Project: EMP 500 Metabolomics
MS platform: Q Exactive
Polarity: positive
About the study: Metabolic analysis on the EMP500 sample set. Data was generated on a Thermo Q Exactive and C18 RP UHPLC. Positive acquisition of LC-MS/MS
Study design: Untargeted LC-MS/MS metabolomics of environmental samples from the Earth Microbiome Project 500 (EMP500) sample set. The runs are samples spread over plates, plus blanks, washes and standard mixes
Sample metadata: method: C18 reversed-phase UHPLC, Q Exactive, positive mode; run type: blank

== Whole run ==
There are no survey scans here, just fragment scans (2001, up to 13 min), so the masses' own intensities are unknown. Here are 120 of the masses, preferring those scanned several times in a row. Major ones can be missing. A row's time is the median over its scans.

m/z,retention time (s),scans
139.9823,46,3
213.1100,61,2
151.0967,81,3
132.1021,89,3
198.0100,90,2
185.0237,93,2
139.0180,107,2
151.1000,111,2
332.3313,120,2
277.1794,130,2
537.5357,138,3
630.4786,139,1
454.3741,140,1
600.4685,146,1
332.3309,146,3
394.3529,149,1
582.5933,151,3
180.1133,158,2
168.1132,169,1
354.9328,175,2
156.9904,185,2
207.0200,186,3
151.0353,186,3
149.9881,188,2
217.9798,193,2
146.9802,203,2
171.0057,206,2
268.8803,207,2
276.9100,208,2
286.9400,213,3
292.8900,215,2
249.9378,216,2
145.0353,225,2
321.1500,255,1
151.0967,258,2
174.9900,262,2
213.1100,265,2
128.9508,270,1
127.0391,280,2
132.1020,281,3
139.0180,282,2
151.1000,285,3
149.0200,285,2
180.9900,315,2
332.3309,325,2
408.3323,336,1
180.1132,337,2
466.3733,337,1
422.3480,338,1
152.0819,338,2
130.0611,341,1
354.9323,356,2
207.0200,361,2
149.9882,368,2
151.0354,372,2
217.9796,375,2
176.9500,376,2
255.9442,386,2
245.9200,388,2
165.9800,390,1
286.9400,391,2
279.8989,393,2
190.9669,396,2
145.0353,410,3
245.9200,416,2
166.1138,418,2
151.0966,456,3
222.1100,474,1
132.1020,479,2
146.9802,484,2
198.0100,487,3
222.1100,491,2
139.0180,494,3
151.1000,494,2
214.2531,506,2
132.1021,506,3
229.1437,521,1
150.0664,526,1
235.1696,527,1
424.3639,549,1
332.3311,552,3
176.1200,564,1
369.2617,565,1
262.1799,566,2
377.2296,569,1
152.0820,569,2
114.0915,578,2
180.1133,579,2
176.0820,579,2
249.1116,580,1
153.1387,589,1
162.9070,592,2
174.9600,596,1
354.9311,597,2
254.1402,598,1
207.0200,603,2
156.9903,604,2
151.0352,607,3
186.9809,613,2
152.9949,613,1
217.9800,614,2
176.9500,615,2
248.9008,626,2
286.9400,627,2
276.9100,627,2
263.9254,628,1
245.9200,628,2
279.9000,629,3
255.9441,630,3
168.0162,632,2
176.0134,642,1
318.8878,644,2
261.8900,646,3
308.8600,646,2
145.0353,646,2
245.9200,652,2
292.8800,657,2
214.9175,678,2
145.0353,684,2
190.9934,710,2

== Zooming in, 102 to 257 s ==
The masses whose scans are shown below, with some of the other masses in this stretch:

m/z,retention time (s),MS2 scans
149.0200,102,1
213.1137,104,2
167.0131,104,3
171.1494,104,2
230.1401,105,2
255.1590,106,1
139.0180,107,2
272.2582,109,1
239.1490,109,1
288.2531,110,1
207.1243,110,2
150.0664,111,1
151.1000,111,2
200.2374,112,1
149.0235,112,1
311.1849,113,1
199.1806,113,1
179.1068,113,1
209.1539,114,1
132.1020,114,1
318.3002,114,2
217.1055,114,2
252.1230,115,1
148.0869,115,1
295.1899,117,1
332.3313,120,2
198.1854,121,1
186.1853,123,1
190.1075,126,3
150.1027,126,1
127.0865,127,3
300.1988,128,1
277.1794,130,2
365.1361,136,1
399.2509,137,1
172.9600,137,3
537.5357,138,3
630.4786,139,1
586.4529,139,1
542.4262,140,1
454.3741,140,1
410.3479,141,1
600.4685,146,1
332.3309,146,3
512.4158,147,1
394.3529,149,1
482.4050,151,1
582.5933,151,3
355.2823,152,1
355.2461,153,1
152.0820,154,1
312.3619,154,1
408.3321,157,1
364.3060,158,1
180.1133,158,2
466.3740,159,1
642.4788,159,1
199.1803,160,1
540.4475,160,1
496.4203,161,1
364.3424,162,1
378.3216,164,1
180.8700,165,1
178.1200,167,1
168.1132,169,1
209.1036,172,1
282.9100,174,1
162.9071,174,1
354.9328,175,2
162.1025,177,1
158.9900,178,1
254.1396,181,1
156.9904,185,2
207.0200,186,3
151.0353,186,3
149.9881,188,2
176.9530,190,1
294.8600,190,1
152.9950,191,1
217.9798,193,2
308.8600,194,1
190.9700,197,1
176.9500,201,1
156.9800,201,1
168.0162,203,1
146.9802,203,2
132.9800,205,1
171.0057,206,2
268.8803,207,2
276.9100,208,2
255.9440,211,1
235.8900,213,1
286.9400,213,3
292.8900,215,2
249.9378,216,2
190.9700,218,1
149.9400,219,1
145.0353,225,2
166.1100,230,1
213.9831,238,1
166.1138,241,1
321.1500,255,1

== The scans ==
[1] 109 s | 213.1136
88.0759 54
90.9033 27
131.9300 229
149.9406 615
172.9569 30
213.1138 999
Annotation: Reads as inorganic or metal-containing ion. Confidence 0.80.

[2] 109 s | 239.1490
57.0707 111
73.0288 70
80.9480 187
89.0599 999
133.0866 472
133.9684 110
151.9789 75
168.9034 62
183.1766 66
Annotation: [M+H]+ of C10H22O6; probably pentaethylene glycol, OCCOCCOCCOCCOCCO or a near isomer. Confidence 0.89.
Annotated peaks: 133.0866 C6H13O3+ | 89.0599 C4H9O2+ | 73.0288 C3H5O2+ | 57.0707 C4H9+
Possible structures for C10H22O6 [M+H]+ (probability): pentaethylene glycol, OCCOCCOCCOCCOCCO: 0.44 | something else: 0.56

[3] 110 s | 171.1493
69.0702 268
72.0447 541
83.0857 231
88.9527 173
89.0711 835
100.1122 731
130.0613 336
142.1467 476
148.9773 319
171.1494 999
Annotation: Ion C9H19N2O+, likely [M+H]+ of C9H18N2O; structure open. Confidence 0.89.
Annotated peaks: 171.1494 C9H19N2O+ (precursor) | 100.1122 C6H14N+ (loss of C3H5NO) | 89.0711 C3H9N2O+ (loss of C6H10) | 83.0857 C6H11+ (loss of C3H8N2O) | 72.0447 C3H6NO+ (loss of C6H13N) | 69.0702 C5H9+
Possible structures for C9H18N2O [M+H]+ (probability): 3-Cyclohexyl-1,1-dimethylurea, CN(C)C(=O)NC1CCCCC1: 0.16 | 1-Cyclohexyl-3-ethylurea, CCNC(=O)NC1CCCCC1: 0.04 | something else: 0.80

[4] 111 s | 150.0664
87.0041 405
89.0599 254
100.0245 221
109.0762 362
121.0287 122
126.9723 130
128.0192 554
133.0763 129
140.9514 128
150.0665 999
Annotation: Ion formula probably C7H8N3O+. This spectrum alone may not be enough to confirm it.

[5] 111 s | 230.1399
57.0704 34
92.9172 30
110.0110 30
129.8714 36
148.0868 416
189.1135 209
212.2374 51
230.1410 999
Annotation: The ion is C12H16N5+. A better scan would help confirm this. Confidence 0.97.
Annotated peaks: 230.1410 C12H16N5+ (precursor) | 189.1135 C10H13N4+ (loss of C2H3N) | 148.0868 C8H10N3+ (loss of C4H6N2) | 57.0704 C4H9+

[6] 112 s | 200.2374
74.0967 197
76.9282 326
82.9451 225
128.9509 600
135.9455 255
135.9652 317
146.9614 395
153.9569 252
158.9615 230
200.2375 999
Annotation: Ion formula probably C13H30N+. Some main peaks are unassigned, so the spectrum may be mixed.

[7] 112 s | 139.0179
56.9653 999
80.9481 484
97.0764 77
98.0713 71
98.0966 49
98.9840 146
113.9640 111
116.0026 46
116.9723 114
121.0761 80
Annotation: Reads as inorganic or metal-containing ion. A better scan would help confirm this. Confidence 0.78.

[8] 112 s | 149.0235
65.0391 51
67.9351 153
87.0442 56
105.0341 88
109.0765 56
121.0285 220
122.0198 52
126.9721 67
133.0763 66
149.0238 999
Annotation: The ion is C8H5O3+.

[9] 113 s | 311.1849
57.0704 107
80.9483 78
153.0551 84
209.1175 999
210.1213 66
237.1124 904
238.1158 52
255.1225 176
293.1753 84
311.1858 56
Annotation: Ion C17H27O5+, likely [M+H]+ of C17H26O5; structure open. Confidence 0.83.
Annotated peaks: 311.1858 C17H27O5+ (precursor) | 293.1753 C17H25O4+ (loss of H2O) | 255.1225 C13H19O5+ (loss of C4H8) | 237.1124 C13H17O4+ (loss of C4H10O) | 209.1175 C12H17O3+ | 153.0551 C8H9O3+ | 57.0704 C4H9+

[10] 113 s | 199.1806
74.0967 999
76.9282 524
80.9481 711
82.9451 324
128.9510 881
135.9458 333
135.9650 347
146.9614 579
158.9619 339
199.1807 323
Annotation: Ion formula probably C11H23N2O+. Some main peaks are unassigned, so the spectrum may be mixed.

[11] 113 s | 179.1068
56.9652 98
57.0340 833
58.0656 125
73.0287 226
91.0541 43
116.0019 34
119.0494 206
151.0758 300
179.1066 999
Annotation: Ion C11H15O2+, likely [M+H]+ of C11H14O2; structure open. Confidence 0.84.
Annotated peaks: 179.1066 C11H15O2+ (precursor) | 151.0758 C9H11O2+ (loss of C2H4) | 119.0494 C8H7O+ (loss of C3H8O) | 91.0541 C7H7+ (loss of C4H8O2) | 73.0287 C3H5O2+ | 57.0340 C3H5O+

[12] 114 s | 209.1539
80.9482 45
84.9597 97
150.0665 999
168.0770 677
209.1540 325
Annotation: Ion formula probably C13H21O2+. This spectrum alone may not be enough to confirm it.

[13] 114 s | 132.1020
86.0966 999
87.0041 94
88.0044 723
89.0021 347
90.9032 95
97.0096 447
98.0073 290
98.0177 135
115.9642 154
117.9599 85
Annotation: Ion C6H14NO2+, likely [M+H]+ of C6H13NO2; structure open. Some main peaks are unassigned, so the spectrum may be mixed.

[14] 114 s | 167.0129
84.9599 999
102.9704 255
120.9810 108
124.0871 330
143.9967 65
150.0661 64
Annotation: Probably not a sample metabolite as such: calcium adduct ion, CaC5H7N2O2+. Confidence 0.89.

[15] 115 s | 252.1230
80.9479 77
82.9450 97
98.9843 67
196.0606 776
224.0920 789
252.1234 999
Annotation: Likely CCOC(=O)c1cc(C(=O)OCC)c(C)nc1C (C13H17NO4, [M+H]+). Confidence 0.72.
Annotated peaks: 252.1234 C13H18NO4+ (precursor) | 224.0920 C11H14NO4+ (loss of C2H4) | 196.0606 C9H10NO4+ (loss of C4H8)
Possible structures for C13H17NO4 [M+H]+ (probability): CCOC(=O)c1cc(C(=O)OCC)c(C)nc1C: 0.72 | diethyl 2-ethylpyridine-3,5-dicarboxylate, CCOC(=O)c1cnc(CC)c(C(=O)OCC)c1: 0.08 | something else: 0.20

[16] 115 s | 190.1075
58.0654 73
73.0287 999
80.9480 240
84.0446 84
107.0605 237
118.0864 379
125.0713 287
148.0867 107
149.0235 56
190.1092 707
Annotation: Ion formula probably C9H12N5+. This spectrum alone may not be enough to confirm it.

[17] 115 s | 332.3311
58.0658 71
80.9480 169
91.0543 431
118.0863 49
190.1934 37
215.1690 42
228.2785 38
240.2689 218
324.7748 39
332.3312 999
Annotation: [M]+ of C23H42N; probably Benzyl-dimethyl-tetradecylammonium, CCCCCCCCCCCCCC[N+](C)(C)Cc1ccccc1 or a near isomer. A better scan would help confirm this. Confidence 0.90.
Annotated peaks: 332.3312 C23H42N+ (precursor) | 240.2689 C16H34N+ (loss of C7H8) | 91.0543 C7H7+ | 58.0658 C3H8N+

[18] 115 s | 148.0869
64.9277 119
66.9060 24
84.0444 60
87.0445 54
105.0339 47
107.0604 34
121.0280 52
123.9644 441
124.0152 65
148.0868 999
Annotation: Ion formula probably C8H10N3+. This spectrum alone may not be enough to confirm it.

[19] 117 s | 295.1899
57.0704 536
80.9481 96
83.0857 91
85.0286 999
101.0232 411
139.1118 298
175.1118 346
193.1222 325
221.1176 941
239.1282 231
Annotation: Ion C17H27O4+, likely [M+H]+ of C17H26O4; structure open. Confidence 0.87.
Annotated peaks: 239.1282 C13H19O4+ (loss of C4H8) | 221.1176 C13H17O3+ (loss of C4H10O) | 193.1222 C12H17O2+ | 175.1118 C12H15O+ | 139.1118 C9H15O+ | 101.0232 C4H5O3+ | 85.0286 C4H5O2+ | 83.0857 C6H11+ | 57.0704 C4H9+

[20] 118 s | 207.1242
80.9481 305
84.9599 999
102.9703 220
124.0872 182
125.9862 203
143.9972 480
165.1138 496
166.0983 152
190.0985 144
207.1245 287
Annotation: The ion is C10H15N4O+. A better scan would help confirm this. Some main peaks are unassigned, so the spectrum may be mixed.

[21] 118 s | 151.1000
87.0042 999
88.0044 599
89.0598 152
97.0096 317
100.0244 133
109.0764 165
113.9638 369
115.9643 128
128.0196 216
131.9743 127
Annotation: Formula: undetermined. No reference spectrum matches.

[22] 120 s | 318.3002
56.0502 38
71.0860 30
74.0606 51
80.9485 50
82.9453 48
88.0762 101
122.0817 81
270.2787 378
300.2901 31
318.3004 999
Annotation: [M+H]+ of C18H39NO3; a weak lead is N,N-bis(2-hydroxyethyl)tetradecan-1-amine oxide, CCCCCCCCCCCCCC[N+]([O-])(CCO)CCO or something close to it. Confidence 0.68.
Annotated peaks: 318.3004 C18H40NO3+ (precursor) | 300.2901 C18H38NO2+ (loss of H2O) | 270.2787 C17H36NO+ (loss of CH4O2) | 122.0817 C4H12NO3+ | 88.0762 C4H10NO+ | 74.0606 C3H8NO+ | 71.0860 C5H11+ | 56.0502 C3H6N+

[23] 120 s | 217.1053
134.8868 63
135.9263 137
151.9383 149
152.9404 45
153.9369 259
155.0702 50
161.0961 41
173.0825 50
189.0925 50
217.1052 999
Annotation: Reads as inorganic or metal-containing ion. A better scan would help confirm this. Confidence 0.78.

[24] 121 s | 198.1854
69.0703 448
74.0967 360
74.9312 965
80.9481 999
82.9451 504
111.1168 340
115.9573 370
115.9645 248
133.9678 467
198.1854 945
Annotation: The ion is C12H24NO+. A better scan would help confirm this. Some main peaks are unassigned, so the spectrum may be mixed.

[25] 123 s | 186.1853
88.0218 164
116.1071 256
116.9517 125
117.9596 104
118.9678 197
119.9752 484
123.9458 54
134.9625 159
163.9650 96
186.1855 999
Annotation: Ion C11H24NO+, likely [M+H]+ of C11H23NO; structure open.

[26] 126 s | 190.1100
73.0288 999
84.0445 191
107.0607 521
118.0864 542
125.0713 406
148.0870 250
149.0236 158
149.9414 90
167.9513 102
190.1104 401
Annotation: Ion formula probably C9H12N5+. This spectrum alone may not be enough to confirm it.

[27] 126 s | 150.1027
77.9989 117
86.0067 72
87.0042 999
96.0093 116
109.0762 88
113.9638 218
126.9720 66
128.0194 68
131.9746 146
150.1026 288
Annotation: Ion formula probably C8H12N3+. This spectrum alone may not be enough to confirm it. Some main peaks are unassigned, so the spectrum may be mixed.

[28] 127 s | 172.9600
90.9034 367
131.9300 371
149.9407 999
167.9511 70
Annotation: Reads as inorganic or metal-containing ion. Confidence 0.80.

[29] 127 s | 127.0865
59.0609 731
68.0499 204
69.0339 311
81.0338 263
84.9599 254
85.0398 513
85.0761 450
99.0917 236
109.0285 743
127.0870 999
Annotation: Ion C6H11N2O+, likely [M+H]+ of C6H10N2O; structure open. Confidence 0.91.
Annotated peaks: 127.0870 C6H11N2O+ (precursor) | 99.0917 C5H11N2+ (loss of CO) | 85.0761 C4H9N2+ (loss of C2H2O) | 85.0398 C3H5N2O+ (loss of C3H6) | 81.0338 C5H5O+ (loss of CH6N2) | 69.0339 C4H5O+ (loss of C2H6N2) | 68.0499 C4H6N+ (loss of C2H5NO) | 59.0609 C2H7N2+ (loss of C4H4O)
Possible structures for C6H10N2O [M+H]+ (probability): 2,4-dimethyl-4,5-dihydro-1H-pyrimidin-6-one, CC1=NC(C)CC(=O)N1: 0.31 | 2,5-dimethyl-4,5-dihydro-1H-pyrimidin-6-one, CC1=NCC(C)C(=O)N1: 0.12 | 2-methyl-1,4,5,6-tetrahydro-1,3-diazepin-7-one, CC1=NCCCC(=O)N1: 0.05 | something else: 0.52

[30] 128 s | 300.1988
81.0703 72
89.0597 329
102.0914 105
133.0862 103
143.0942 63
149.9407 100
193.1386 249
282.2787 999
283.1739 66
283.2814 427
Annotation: The ion is C12H30NO7+. Some main peaks are unassigned, so the spectrum may be mixed.

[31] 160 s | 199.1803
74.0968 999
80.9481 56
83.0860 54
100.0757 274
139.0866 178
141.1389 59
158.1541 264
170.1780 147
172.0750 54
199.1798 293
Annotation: Ion C11H23N2O+, likely [M+H]+ of C11H22N2O; structure open. Confidence 0.84.
Annotated peaks: 199.1798 C11H23N2O+ (precursor) | 158.1541 C9H20NO+ (loss of C2H3N) | 141.1389 C8H17N2+ (loss of C3H6O) | 100.0757 C5H10NO+ (loss of C6H13N) | 83.0860 C6H11+ | 74.0968 C4H12N+
Possible structures for C11H22N2O [M+H]+ (probability): 3-cyclohexyl-1,1-diethylurea, CCN(CC)C(=O)NC1CCCCC1: 0.19 | something else: 0.81

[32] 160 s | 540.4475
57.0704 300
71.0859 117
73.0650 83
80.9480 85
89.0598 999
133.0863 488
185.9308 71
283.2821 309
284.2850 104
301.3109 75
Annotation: Ion C28H62NO8+, likely [M+NH4]+ of C28H58O8; structure open. Confidence 0.83.
Annotated peaks: 301.3109 C19H41O2+ | 73.0650 C4H9O+ | 71.0859 C5H11+ | 57.0704 C4H9+
Possible structures for C28H58O8 [M+NH4]+ (probability): CCCCCCCCCCCCCCOCCOCCOCCOCCOCCOCCOCCO: 0.50 | something else: 0.50

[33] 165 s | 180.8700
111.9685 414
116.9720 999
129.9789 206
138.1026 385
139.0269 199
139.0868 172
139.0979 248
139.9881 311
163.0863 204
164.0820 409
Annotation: Formula: undetermined. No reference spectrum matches.

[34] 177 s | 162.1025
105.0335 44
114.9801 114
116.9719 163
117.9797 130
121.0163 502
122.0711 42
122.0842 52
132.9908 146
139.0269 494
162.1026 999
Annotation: Ion formula probably C9H12N3+. This spectrum alone may not be enough to confirm it.

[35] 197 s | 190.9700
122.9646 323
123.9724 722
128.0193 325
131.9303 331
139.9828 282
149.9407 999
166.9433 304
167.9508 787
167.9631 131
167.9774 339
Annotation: Reads as inorganic or metal-containing ion. Confidence 0.80.

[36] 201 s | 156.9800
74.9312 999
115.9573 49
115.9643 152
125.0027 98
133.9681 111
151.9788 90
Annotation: Reads as inorganic or metal-containing ion. Confidence 0.80.

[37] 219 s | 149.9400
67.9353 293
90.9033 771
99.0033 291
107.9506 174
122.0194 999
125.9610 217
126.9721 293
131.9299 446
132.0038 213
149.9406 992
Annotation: Reads as inorganic or metal-containing ion. Confidence 0.80.

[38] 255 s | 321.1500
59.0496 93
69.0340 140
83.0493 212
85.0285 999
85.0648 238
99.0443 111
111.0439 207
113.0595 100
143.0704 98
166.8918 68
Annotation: Ranked ion formulas (unconfirmed): C21H21O3+, score 0.55. If C21H21O3+: assigned product ions: 143.0704 C7H11O3+, 113.0595 C6H9O2+, 111.0439 C6H7O2+, 99.0443 C5H7O2+, 85.0648 C5H9O+, 85.0285 C4H5O2+, 83.0493 C5H7O+, 69.0340 C4H5O+, 59.0496 C3H7O+. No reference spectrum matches.

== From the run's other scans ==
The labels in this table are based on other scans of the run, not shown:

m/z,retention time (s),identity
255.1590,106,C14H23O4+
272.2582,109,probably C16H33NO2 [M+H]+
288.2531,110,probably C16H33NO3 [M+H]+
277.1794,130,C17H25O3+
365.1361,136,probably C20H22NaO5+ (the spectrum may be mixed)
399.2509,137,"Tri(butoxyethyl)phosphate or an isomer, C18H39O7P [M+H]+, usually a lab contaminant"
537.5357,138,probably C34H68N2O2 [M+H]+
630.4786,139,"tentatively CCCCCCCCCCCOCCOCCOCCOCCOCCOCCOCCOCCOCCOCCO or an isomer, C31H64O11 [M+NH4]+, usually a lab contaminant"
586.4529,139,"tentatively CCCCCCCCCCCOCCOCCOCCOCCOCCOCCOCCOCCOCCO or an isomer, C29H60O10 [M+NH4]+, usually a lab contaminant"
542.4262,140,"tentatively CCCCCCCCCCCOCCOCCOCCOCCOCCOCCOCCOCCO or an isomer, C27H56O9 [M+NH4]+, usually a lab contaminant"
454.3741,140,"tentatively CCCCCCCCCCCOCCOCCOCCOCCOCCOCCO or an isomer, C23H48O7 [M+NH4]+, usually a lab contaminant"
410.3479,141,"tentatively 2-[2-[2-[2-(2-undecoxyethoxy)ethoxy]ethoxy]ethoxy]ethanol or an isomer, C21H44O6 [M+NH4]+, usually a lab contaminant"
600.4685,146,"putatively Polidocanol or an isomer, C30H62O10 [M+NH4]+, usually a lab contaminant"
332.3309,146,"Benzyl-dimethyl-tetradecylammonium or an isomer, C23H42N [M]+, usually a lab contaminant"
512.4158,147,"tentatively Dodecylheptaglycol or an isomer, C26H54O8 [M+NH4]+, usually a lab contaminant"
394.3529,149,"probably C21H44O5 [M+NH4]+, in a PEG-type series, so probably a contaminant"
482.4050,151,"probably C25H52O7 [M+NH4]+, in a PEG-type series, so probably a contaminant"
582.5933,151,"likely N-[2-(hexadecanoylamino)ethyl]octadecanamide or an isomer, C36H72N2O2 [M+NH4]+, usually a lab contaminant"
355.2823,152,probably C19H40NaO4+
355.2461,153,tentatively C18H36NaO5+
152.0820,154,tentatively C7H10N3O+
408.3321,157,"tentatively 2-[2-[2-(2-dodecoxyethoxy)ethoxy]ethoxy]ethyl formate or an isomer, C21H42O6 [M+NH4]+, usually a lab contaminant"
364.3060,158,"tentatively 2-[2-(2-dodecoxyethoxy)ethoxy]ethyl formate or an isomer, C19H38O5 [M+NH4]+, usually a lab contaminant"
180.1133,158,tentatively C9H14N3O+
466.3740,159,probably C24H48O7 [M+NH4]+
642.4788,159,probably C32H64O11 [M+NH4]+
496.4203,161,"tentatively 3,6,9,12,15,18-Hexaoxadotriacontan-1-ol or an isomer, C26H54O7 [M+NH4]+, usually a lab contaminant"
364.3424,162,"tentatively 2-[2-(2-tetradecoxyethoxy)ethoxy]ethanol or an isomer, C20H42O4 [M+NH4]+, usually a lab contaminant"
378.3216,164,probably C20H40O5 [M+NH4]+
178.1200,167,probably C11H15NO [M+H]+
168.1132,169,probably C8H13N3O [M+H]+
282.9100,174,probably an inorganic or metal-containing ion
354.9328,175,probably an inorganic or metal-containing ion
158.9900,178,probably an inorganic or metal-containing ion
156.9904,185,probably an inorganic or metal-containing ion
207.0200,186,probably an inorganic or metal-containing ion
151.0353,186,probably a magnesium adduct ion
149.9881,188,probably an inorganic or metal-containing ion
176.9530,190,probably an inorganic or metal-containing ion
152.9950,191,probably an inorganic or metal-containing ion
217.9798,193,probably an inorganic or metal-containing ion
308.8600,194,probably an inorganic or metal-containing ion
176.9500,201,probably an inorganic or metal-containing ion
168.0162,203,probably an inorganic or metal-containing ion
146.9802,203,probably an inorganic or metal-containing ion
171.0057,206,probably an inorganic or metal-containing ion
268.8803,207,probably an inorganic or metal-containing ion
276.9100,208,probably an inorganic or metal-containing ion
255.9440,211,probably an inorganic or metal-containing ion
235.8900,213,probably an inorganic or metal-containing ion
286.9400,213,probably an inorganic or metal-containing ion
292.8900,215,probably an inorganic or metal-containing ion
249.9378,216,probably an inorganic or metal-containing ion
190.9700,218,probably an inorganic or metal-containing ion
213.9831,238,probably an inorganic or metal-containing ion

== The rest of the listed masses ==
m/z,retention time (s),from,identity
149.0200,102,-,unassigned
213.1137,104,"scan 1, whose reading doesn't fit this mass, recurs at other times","unassigned (perhaps background, or a peak's tail)"
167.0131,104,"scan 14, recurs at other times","probably a calcium adduct ion (perhaps background, or a peak's tail)"
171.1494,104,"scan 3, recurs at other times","probably C9H18N2O [M+H]+ (perhaps background, or a peak's tail)"
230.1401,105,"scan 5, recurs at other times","probably C12H16N5+ (perhaps background, or a peak's tail)"
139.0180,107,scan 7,probably an inorganic or metal-containing ion
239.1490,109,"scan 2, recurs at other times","likely pentaethylene glycol or an isomer, C10H22O6 [M+H]+, usually a lab contaminant (perhaps background, or a peak's tail)"
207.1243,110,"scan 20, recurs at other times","probably C10H15N4O+ (the spectrum may be mixed) (perhaps background, or a peak's tail)"
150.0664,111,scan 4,tentatively C7H8N3O+
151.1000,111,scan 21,unassigned
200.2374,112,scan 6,tentatively C13H30N+ (the spectrum may be mixed)
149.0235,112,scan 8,probably C8H5O3+
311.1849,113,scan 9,probably C17H26O5 [M+H]+
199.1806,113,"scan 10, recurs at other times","tentatively C11H23N2O+ (the spectrum may be mixed) (perhaps background, or a peak's tail)"
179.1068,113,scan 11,probably C11H14O2 [M+H]+
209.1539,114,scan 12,tentatively C13H21O2+
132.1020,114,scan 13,probably C6H13NO2 [M+H]+ (the spectrum may be mixed)
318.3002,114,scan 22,"tentatively N,N-bis(2-hydroxyethyl)tetradecan-1-amine oxide or an isomer, C18H39NO3 [M+H]+, usually a lab contaminant"
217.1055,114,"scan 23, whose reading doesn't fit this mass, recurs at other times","unassigned (perhaps background, or a peak's tail)"
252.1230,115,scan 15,"likely CCOC(=O)c1cc(C(=O)OCC)c(C)nc1C, C13H17NO4 [M+H]+"
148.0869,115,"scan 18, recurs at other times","tentatively C8H10N3+ (perhaps background, or a peak's tail)"
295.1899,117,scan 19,probably C17H26O4 [M+H]+
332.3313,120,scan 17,"likely Benzyl-dimethyl-tetradecylammonium or an isomer, C23H42N [M]+, usually a lab contaminant"
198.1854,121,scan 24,probably C12H24NO+ (the spectrum may be mixed)
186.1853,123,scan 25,probably C11H23NO [M+H]+
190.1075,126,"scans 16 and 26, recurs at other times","tentatively C9H12N5+ (perhaps background, or a peak's tail)"
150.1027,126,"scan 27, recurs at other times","tentatively C8H12N3+ (the spectrum may be mixed) (perhaps background, or a peak's tail)"
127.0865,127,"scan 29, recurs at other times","probably C6H10N2O [M+H]+ (perhaps background, or a peak's tail)"
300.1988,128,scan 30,probably C12H30NO7+ (the spectrum may be mixed)
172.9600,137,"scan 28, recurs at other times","probably an inorganic or metal-containing ion (perhaps background, or a peak's tail)"
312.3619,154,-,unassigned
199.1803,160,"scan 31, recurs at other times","probably C11H22N2O [M+H]+ (perhaps background, or a peak's tail)"
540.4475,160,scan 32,probably C28H58O8 [M+NH4]+
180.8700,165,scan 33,unassigned
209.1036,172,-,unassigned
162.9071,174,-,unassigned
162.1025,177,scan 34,tentatively C9H12N3+
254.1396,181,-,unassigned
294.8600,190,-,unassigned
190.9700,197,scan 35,probably an inorganic or metal-containing ion
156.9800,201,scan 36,probably an inorganic or metal-containing ion
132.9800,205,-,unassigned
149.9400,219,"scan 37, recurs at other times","probably an inorganic or metal-containing ion (perhaps background, or a peak's tail)"
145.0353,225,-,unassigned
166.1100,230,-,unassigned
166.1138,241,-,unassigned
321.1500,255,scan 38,unassigned